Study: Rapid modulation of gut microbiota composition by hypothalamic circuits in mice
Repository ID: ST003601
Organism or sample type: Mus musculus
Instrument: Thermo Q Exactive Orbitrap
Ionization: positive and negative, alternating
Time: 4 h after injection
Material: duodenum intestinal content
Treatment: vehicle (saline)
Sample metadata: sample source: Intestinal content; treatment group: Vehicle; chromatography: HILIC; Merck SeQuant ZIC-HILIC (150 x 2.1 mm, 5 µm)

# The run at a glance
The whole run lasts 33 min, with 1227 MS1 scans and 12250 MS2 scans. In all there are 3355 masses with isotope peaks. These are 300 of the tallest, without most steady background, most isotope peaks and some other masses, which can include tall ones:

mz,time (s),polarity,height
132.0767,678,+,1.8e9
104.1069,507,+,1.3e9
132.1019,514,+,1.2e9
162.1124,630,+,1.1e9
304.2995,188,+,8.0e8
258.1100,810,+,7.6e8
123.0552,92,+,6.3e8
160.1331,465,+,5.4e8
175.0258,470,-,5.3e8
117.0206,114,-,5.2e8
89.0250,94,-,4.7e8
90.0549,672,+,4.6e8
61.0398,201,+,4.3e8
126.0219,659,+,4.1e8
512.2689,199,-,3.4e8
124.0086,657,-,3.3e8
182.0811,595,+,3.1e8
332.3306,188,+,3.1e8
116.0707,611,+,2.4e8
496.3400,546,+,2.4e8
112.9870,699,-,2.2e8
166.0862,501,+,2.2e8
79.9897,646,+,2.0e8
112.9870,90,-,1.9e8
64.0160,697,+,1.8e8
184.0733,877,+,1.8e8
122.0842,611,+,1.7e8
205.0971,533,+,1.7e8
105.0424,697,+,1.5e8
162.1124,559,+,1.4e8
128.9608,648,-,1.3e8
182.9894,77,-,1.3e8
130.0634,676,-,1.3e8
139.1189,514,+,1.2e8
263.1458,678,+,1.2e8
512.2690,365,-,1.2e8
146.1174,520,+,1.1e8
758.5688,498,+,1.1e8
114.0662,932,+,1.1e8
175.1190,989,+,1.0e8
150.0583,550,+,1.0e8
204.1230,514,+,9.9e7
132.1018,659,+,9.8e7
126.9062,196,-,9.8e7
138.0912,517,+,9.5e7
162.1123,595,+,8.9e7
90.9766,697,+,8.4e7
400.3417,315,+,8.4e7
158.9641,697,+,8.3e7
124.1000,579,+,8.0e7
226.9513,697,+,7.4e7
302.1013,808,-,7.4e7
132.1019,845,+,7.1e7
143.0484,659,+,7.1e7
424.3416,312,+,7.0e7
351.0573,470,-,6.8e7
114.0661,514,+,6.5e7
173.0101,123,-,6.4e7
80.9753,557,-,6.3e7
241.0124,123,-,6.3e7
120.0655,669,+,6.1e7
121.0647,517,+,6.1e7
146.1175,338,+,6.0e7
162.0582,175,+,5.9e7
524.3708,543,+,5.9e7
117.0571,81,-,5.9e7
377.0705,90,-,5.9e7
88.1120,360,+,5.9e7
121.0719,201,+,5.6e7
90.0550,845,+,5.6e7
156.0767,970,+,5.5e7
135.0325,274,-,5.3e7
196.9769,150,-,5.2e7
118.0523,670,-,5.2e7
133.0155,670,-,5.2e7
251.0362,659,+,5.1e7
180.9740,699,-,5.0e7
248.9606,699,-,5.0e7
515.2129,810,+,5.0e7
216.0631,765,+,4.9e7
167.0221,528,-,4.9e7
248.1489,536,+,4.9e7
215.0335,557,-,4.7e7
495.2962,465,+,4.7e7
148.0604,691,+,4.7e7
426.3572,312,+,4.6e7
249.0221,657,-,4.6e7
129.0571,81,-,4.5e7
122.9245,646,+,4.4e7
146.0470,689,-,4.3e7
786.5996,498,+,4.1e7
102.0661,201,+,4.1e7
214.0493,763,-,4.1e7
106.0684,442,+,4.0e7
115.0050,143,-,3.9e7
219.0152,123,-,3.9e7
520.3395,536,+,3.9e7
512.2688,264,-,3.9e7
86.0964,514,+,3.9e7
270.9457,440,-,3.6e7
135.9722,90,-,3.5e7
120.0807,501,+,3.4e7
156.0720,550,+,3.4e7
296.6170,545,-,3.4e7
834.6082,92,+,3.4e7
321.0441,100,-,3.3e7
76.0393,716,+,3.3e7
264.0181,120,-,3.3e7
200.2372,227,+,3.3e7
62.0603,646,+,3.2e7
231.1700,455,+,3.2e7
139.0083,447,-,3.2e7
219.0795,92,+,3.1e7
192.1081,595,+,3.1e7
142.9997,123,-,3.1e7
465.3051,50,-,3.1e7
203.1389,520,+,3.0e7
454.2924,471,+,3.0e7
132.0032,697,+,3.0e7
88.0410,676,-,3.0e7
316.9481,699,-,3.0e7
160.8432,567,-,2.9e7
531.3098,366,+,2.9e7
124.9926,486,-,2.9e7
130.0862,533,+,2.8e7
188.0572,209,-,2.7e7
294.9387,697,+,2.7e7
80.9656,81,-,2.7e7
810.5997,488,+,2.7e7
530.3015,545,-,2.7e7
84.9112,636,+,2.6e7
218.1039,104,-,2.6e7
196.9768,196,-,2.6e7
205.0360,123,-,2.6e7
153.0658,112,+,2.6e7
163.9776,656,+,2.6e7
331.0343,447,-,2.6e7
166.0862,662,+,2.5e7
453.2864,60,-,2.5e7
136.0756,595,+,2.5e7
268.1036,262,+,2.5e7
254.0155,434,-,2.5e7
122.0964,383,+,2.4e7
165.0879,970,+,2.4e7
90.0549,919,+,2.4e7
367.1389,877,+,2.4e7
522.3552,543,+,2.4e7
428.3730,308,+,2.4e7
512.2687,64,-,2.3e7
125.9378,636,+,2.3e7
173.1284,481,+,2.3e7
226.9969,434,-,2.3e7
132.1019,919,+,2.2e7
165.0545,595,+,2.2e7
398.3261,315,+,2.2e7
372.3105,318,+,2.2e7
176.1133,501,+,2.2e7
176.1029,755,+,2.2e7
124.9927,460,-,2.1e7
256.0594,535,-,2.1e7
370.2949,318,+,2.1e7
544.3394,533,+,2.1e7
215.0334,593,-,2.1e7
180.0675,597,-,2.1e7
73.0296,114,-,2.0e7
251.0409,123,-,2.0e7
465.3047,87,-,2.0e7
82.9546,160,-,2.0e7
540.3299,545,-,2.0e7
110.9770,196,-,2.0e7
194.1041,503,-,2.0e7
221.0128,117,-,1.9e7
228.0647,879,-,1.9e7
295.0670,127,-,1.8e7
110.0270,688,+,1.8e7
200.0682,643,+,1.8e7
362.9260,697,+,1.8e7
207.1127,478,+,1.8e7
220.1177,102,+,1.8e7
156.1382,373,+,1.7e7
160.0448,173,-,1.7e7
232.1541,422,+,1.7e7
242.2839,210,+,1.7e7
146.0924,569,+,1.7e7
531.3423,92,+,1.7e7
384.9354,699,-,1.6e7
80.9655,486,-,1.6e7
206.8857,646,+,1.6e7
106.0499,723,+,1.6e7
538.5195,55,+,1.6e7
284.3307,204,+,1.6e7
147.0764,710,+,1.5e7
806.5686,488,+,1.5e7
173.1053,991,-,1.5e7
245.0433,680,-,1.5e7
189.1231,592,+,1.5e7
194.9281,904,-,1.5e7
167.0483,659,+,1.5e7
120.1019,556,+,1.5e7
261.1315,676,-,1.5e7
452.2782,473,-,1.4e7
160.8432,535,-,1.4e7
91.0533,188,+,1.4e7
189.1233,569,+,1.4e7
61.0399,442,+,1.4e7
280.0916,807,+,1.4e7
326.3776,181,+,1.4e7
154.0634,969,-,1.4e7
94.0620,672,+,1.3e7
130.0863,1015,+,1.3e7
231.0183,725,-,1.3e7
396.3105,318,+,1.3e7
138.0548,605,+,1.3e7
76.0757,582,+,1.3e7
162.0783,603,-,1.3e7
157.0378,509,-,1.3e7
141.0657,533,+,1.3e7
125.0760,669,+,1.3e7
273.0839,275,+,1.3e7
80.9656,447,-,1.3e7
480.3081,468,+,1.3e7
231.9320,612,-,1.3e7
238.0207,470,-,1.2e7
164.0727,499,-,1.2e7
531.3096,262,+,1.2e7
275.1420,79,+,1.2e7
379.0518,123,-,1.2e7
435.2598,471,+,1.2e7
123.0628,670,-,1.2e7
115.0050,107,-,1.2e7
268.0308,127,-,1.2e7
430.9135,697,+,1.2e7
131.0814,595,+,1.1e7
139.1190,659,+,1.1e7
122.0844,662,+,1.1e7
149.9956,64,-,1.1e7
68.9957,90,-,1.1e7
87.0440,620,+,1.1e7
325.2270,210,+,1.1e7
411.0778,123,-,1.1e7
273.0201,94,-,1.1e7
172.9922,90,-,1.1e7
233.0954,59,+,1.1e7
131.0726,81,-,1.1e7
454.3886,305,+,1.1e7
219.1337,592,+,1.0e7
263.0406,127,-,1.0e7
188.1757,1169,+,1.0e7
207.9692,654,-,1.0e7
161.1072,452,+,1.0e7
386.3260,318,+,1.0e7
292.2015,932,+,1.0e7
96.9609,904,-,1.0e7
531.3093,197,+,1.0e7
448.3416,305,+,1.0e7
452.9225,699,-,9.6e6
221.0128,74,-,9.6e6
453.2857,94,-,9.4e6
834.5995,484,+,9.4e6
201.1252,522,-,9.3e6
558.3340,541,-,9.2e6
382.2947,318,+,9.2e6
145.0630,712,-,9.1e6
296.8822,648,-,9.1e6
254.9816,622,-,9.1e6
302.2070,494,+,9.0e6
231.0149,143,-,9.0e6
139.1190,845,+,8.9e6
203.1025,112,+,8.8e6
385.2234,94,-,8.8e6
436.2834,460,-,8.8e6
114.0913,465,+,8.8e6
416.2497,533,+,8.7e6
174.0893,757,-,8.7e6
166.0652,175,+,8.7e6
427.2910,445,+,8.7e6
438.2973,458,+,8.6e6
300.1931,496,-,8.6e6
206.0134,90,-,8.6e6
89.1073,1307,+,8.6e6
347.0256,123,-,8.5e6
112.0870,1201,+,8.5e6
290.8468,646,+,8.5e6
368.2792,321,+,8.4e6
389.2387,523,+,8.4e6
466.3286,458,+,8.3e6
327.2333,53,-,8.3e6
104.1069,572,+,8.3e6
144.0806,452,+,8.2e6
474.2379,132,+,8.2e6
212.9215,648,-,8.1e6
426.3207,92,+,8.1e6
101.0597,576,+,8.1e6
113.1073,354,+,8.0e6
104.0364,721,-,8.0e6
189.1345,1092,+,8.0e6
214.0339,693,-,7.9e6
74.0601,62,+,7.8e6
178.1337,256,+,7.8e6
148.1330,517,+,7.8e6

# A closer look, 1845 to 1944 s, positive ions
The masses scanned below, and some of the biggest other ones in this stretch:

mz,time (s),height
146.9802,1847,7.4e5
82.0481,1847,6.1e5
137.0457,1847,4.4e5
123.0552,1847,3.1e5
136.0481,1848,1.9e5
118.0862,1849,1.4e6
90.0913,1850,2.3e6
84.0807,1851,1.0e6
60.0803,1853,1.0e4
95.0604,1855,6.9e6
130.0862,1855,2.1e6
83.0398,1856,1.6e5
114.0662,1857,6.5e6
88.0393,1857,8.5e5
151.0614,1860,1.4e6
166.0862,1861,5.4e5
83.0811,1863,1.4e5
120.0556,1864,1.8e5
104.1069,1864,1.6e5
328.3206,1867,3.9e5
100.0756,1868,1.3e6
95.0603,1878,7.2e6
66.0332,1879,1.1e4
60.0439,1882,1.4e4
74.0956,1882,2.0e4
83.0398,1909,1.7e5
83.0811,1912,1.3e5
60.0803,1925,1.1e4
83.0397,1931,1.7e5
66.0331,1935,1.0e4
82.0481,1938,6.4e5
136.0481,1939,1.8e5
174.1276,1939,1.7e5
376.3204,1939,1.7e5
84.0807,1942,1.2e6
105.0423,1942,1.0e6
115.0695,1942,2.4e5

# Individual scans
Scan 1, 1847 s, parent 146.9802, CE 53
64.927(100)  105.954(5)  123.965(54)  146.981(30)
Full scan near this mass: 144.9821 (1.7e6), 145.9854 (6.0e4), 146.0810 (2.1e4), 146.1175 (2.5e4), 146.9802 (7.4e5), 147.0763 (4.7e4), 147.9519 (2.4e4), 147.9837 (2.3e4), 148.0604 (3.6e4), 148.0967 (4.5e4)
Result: Likely inorganic or metal-containing ion. Confidence 0.80.

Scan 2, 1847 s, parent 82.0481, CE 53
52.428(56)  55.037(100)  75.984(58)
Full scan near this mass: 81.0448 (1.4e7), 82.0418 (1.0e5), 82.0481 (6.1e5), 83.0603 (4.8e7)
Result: Ion formula C4H5N2+; adduct and structure open. The selected precursor is its M+1 isotope peak.

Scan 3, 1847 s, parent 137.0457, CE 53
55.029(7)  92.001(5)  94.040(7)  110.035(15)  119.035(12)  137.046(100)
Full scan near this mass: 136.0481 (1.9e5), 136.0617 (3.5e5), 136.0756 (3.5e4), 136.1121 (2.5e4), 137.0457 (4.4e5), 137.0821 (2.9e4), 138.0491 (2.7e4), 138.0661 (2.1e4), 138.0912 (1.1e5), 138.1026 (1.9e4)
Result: Likely formula C5H4N4O ([M+H]+, ion C5H5N4O+). Confidence 0.89.
Peaks: 55.029 = C2H3N2+ (C3H2N2O lost) | 92.001 = C4N2O+• | 94.040 = C4H4N3+ (HNCO lost) | 110.035 = C4H4N3O+ (HCN lost) | 119.035 = C5H3N4+ (H2O lost) | 137.046 = C5H5N4O+ (precursor)
Possible structures for C5H4N4O [M+H]+ (probability): 0.34 Hypoxanthine, Oc1ncnc2nc[nH]c12 | 0.13 Allopurinol, Oc1ncnc2n[nH]cc12 | 0.53 other

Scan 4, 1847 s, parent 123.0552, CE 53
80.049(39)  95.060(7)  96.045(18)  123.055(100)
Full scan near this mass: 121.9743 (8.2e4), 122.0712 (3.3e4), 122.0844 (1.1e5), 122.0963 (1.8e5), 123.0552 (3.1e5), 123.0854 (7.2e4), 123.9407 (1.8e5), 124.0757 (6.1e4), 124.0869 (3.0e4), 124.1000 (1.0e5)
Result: Likely Nicotinamide, NC(=O)c1cccnc1 (C6H6N2O, [M+H]+). Confidence 0.89.
Peaks: 80.049 = C5H6N+ (HNCO lost) | 95.060 = C5H7N2+ (CO lost) | 96.045 = C5H6NO+ (HCN lost) | 123.055 = C6H7N2O+ (precursor)
Possible structures for C6H6N2O [M+H]+ (probability): 0.89 Nicotinamide, NC(=O)c1cccnc1 | 0.04 Isonicotinamide, NC(=O)c1ccncc1 | 0.07 other

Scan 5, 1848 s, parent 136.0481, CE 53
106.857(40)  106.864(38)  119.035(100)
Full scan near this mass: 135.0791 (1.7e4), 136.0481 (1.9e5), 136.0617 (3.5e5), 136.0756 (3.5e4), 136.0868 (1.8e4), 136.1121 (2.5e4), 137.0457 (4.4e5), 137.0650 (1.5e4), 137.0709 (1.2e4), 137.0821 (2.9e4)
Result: Ion formula C4H7N3NaO+; adduct and structure open. Another ion of the same compound would help confirm this. The spectrum may be mixed.

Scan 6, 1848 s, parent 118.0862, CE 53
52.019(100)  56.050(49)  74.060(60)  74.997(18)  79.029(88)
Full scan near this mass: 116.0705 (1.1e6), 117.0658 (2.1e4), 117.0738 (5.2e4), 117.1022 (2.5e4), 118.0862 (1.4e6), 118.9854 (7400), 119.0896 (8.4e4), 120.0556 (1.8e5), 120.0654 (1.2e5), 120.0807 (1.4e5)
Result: Ion formula C5H12NO2+; adduct and structure open. Confidence 0.98.
Peaks: 52.019 = C3H2N+ | 56.050 = C3H6N+ (C2H6O2 lost) | 74.060 = C3H8NO+ (C2H4O lost)

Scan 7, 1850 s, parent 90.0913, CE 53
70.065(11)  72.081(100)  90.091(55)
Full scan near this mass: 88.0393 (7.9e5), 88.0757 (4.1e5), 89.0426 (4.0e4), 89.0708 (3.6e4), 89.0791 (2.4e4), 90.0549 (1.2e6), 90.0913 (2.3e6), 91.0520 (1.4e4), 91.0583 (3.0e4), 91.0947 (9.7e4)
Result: Likely Dimethylethanolamine, CN(C)CCO (C4H11NO, [M+H]+). Confidence 0.77. Class: Organonitrogen compounds.
Peaks: 72.081 = C4H10N+ (H2O lost) | 90.091 = C4H12NO+ (precursor)
Possible structures for C4H11NO [M+H]+ (probability): 0.77 Dimethylethanolamine, CN(C)CCO | 0.23 other

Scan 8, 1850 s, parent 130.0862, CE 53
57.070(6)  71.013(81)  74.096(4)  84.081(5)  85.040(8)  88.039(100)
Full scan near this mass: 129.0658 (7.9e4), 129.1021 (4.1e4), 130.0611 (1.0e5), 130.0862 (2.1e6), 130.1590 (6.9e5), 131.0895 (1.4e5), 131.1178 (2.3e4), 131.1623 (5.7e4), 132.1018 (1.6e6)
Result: Likely formula C6H11NO2 ([M+H]+, ion C6H12NO2+). Confidence 0.95.
Peaks: 57.070 = C4H9+ (C2H3NO2 lost) | 71.013 = C3H3O2+ (C3H9N lost) | 74.096 = C4H12N+ (C2O2 lost) | 84.081 = C5H10N+ (CH2O2 lost) | 88.039 = C3H6NO2+ (C3H6 lost)
Possible structures for C6H11NO2 [M+H]+ (probability): 0.09 CC(C)NC(=O)C=CO (in silico) | 0.03 3-propoxyprop-2-enamide, CCCOC=CC(N)=O | 0.03 3-hydroxy-N-propylprop-2-enamide, CCCNC(=O)C=CO | 0.85 other

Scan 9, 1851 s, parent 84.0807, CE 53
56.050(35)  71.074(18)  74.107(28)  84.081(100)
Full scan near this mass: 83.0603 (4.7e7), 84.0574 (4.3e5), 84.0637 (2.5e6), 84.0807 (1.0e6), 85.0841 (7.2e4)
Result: Likely formula C5H9N ([M+H]+, ion C5H10N+). The spectrum may be mixed.

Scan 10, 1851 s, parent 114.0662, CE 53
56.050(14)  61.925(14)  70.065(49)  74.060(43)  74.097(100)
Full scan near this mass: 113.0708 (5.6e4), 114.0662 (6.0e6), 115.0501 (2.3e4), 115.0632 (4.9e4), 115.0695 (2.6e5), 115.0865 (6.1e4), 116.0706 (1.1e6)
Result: Ion formula C4H8N3O+; adduct and structure open. A better scan would help confirm this. Much of the strong signal is not assigned to this ion.

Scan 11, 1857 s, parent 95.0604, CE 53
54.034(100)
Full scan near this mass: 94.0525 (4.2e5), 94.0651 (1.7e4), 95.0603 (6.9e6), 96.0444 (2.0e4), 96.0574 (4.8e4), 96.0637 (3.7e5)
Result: Ion formula C5H7N2+; adduct and structure open. Confidence 1.00.
Peaks: 54.034 = C3H4N+ (C2H3N lost)

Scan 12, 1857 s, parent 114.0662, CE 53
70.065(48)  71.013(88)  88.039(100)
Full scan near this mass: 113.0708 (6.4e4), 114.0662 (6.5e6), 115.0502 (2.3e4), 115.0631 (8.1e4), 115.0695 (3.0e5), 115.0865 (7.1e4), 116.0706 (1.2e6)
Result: Ion formula C4H8N3O+; adduct and structure open. A better scan would help confirm this.

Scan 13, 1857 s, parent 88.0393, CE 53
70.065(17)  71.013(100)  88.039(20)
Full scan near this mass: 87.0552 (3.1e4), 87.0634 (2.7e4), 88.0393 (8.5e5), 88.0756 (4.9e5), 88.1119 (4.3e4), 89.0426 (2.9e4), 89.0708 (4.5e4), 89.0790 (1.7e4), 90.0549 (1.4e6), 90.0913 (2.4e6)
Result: Ion formula C3H6NO2+; adduct and structure open. Confidence 1.00.
Peaks: 71.013 = C3H3O2+ (NH3 lost) | 88.039 = C3H6NO2+ (precursor)

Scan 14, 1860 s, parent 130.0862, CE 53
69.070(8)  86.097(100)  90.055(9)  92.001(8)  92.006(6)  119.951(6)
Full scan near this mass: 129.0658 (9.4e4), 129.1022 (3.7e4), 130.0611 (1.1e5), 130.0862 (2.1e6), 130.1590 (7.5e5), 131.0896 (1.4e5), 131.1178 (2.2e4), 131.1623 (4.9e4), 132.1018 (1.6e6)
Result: Ion formula C6H12NO2+; adduct and structure open. Confidence 1.00.
Peaks: 69.070 = C5H9+ (CH3NO2 lost) | 86.097 = C5H12N+ (CO2 lost) | 90.055 = C3H8NO2+ (C3H4 lost)

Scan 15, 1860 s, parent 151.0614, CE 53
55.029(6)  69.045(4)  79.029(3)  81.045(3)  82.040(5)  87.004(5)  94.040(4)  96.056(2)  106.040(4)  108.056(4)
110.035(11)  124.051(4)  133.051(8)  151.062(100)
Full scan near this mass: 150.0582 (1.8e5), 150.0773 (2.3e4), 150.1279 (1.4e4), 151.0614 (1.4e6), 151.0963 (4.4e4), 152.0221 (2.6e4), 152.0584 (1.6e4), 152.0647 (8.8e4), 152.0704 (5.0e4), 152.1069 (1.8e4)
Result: Ion formula C6H7N4O+; adduct and structure open. Confidence 1.00. Class: Imidazopyrimidines.
Peaks: 55.029 = C2H3N2+ (C4H4N2O lost) | 69.045 = C3H5N2+ (C3H2N2O lost) | 79.029 = C4H3N2+ (C2H4N2O lost) | 81.045 = C4H5N2+ (C2H2N2O lost) | 82.040 = C3H4N3+ (C3H3NO lost) | 94.040 = C4H4N3+ (C2H3NO lost) | 96.056 = C4H6N3+ (C2HNO lost) | 106.040 = C5H4N3+ (CH3NO lost) | 108.056 = C5H6N3+ (HNCO lost) | 110.035 = C4H4N3O+ (C2H3N lost) | 124.051 = C5H6N3O+ (HCN lost) | 133.051 = C6H5N4+ (H2O lost) | 151.062 = C6H7N4O+ (precursor)

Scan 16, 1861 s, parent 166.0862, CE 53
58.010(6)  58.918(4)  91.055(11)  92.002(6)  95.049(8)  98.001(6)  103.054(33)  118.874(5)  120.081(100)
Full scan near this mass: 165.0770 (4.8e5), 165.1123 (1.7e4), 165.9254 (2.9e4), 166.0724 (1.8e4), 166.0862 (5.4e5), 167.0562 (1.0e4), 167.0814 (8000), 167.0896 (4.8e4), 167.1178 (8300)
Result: [M+H]+ of C9H11NO2: Phenylalanine, NC(Cc1ccccc1)C(=O)O. Confidence 0.93. Class: Carboxylic acids and derivatives.
Peaks: 91.055 = C7H7+ benzyl/tropylium | 95.049 = C6H7O+ (C3H5NO lost) | 103.054 = C8H7+ (CH5NO2 lost) | 120.081 = C8H10N+ phenylalanine immonium
Possible structures for C9H11NO2 [M+H]+ (probability): 0.93 Phenylalanine, NC(Cc1ccccc1)C(=O)O | 0.07 other

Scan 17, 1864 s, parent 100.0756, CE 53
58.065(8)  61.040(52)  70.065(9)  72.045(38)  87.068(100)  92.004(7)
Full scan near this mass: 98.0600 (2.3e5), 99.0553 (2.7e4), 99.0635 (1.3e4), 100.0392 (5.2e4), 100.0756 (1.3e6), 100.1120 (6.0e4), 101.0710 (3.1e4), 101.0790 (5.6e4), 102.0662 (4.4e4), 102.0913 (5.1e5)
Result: Ion formula C5H10NO+; adduct and structure open. Confidence 0.90.
Peaks: 58.065 = C3H8N+ (C2H2O lost) | 70.065 = C4H8N+ (CH2O lost) | 72.045 = C3H6NO+ (C2H4 lost)

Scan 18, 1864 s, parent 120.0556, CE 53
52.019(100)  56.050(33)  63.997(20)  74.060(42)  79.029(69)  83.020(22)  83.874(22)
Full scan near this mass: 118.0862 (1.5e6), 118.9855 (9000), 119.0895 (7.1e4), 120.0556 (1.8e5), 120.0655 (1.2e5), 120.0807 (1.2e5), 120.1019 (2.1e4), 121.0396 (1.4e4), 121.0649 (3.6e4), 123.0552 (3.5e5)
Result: Ion formula C6H6N3+; adduct and structure open. Confidence 0.99.
Peaks: 52.019 = C3H2N+ (C3H4N2 lost) | 79.029 = C4H3N2+ (C2H3N lost)

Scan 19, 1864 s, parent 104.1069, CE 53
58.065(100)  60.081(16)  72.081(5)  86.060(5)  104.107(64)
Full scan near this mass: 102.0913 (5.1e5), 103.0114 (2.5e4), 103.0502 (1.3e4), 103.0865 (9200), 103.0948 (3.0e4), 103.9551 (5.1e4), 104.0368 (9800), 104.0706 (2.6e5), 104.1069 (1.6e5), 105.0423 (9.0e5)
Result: Ion formula C5H14NO+; adduct and structure open. Confidence 1.00. Class: Organonitrogen compounds.
Peaks: 58.065 = C3H8N+ (C2H6O lost) | 60.081 = C3H10N+ (C2H4O lost) | 72.081 = C4H10N+ (CH4O lost) | 104.107 = C5H14NO+ (precursor)

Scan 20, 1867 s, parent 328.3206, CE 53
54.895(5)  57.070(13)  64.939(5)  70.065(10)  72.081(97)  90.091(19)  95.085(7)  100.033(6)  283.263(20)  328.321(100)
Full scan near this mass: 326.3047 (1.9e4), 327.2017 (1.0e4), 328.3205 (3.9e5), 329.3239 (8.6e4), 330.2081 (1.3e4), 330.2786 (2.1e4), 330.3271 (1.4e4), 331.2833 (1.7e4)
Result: Likely formula C20H41NO2 ([M+H]+, ion C20H42NO2+). Confidence 0.97.
Peaks: 57.070 = C4H9+ | 70.065 = C4H8N+ | 72.081 = C4H10N+ | 90.091 = C4H12NO+ | 95.085 = C7H11+ | 283.263 = C18H35O2+ (C2H7N lost) | 328.321 = C20H42NO2+ (precursor)
Possible structures for C20H41NO2 [M+H]+ (probability): 0.16 2-(dimethylamino)ethyl hexadecanoate, CCCCCCCCCCCCCCCC(=O)OCCN(C)C | 0.09 1-(dimethylamino)ethyl hexadecanoate, CCCCCCCCCCCCCCCC(=O)OC(C)N(C)C | 0.75 other

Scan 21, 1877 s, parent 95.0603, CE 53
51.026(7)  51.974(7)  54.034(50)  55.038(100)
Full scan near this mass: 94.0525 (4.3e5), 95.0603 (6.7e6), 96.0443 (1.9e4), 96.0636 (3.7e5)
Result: Ion formula probably C5H7N2+. Much of the strong signal is not assigned to this ion.

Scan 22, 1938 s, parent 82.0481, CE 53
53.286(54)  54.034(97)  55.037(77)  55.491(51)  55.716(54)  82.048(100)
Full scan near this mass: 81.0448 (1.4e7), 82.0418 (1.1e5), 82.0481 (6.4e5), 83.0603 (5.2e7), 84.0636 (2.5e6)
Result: Ion formula C4H5N2+; adduct and structure open. The selected precursor is its M+1 isotope peak.

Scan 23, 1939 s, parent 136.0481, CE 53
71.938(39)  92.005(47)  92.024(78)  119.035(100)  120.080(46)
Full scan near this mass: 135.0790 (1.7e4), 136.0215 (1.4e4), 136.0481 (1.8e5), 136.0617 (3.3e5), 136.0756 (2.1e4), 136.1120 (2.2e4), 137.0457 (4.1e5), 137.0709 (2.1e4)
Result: Ion formula C4H7N3NaO+; adduct and structure open. Another ion of the same compound would help confirm this. The spectrum may be mixed.

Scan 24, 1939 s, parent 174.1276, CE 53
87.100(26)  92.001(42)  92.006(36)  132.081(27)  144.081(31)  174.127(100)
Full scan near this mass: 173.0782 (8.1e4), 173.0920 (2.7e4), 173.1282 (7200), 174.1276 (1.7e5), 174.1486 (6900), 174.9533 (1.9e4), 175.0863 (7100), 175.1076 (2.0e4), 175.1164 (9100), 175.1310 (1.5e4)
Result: Ion formula C12H16N+; adduct and structure open. A better scan would help confirm this.

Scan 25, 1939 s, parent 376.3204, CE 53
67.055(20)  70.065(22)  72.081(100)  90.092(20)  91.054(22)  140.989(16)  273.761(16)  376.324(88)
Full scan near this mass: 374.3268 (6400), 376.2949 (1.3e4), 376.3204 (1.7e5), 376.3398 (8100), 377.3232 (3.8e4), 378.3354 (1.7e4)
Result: By mass alone: 91.054 C7H7+, 90.092 C4H12NO+, 72.081 C4H10N+, 70.065 C4H8N+.

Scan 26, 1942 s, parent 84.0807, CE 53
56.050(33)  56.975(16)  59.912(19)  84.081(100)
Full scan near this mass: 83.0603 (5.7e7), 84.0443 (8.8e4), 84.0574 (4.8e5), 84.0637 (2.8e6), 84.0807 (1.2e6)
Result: Likely formula C5H9N ([M+H]+, ion C5H10N+). The spectrum may be mixed.

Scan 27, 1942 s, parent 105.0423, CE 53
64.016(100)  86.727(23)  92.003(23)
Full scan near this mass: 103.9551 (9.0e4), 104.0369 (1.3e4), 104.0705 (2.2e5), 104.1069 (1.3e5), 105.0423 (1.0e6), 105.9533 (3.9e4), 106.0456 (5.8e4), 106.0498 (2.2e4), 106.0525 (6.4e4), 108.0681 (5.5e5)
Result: Ion formula probably C4H6N2Na+. A better scan would help confirm this. Confidence 0.90.
Peaks: 64.016 = C2H3NNa+ (C2H3N lost)

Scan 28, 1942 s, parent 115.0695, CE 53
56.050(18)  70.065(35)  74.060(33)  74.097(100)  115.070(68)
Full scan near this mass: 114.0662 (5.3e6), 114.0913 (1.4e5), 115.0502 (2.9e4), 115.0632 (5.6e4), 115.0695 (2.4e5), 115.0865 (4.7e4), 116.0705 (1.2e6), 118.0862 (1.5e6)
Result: Ion formula C4H8N3O+; adduct and structure open. The selected precursor is its M+1 isotope peak.

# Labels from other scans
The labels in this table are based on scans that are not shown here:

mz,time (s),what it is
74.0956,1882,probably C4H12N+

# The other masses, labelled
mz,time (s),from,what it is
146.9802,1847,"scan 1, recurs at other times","probably an inorganic or metal-containing ion (perhaps background, or a peak's tail)"
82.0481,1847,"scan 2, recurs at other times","perhaps an isotope peak of C4H5N2+ (perhaps background, or a peak's tail)"
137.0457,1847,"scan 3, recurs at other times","probably C5H4N4O [M+H]+ (perhaps background, or a peak's tail)"
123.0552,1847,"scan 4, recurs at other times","likely Nicotinamide, C6H6N2O [M+H]+ (perhaps background, or a peak's tail)"
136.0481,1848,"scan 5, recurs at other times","probably C4H7N3NaO+ (the spectrum may be mixed) (perhaps background, or a peak's tail)"
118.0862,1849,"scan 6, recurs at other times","C5H12NO2+ (perhaps background, or a peak's tail)"
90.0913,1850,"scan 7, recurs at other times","likely Dimethylethanolamine, C4H11NO [M+H]+ (perhaps background, or a peak's tail)"
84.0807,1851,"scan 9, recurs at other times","probably C5H9N [M+H]+ (the spectrum may be mixed) (perhaps background, or a peak's tail)"
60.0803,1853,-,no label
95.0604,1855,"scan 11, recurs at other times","C5H7N2+ (perhaps background, or a peak's tail)"
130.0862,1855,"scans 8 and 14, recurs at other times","probably C6H11NO2 [M+H]+ (perhaps background, or a peak's tail)"
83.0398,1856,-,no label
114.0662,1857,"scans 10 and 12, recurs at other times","probably C4H8N3O+ (the spectrum may be mixed) (perhaps background, or a peak's tail)"
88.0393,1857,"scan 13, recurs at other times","C3H6NO2+ (perhaps background, or a peak's tail)"
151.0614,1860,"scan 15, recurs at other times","C6H7N4O+ (perhaps background, or a peak's tail)"
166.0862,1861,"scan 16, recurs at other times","Phenylalanine, C9H11NO2 [M+H]+ (perhaps background, or a peak's tail)"
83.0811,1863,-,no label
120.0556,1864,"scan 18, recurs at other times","C6H6N3+ (perhaps background, or a peak's tail)"
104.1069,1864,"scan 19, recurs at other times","C5H14NO+ (perhaps background, or a peak's tail)"
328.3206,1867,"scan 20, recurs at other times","probably C20H41NO2 [M+H]+ (perhaps background, or a peak's tail)"
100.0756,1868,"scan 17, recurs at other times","C5H10NO+ (perhaps background, or a peak's tail)"
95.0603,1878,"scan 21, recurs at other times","tentatively C5H7N2+ (the spectrum may be mixed) (perhaps background, or a peak's tail)"
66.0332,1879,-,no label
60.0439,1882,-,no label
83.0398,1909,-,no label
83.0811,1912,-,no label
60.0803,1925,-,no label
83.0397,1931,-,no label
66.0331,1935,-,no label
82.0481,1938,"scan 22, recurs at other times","perhaps an isotope peak of C4H5N2+ (perhaps background, or a peak's tail)"
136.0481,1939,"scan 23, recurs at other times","probably C4H7N3NaO+ (the spectrum may be mixed) (perhaps background, or a peak's tail)"
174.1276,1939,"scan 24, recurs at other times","probably C12H16N+ (perhaps background, or a peak's tail)"
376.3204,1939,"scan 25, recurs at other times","no label (perhaps background, or a peak's tail)"
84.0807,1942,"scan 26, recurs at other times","probably C5H9N [M+H]+ (the spectrum may be mixed) (perhaps background, or a peak's tail)"
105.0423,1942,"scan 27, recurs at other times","tentatively C4H6N2Na+ (perhaps background, or a peak's tail)"
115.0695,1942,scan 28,perhaps an isotope peak of C4H8N3O+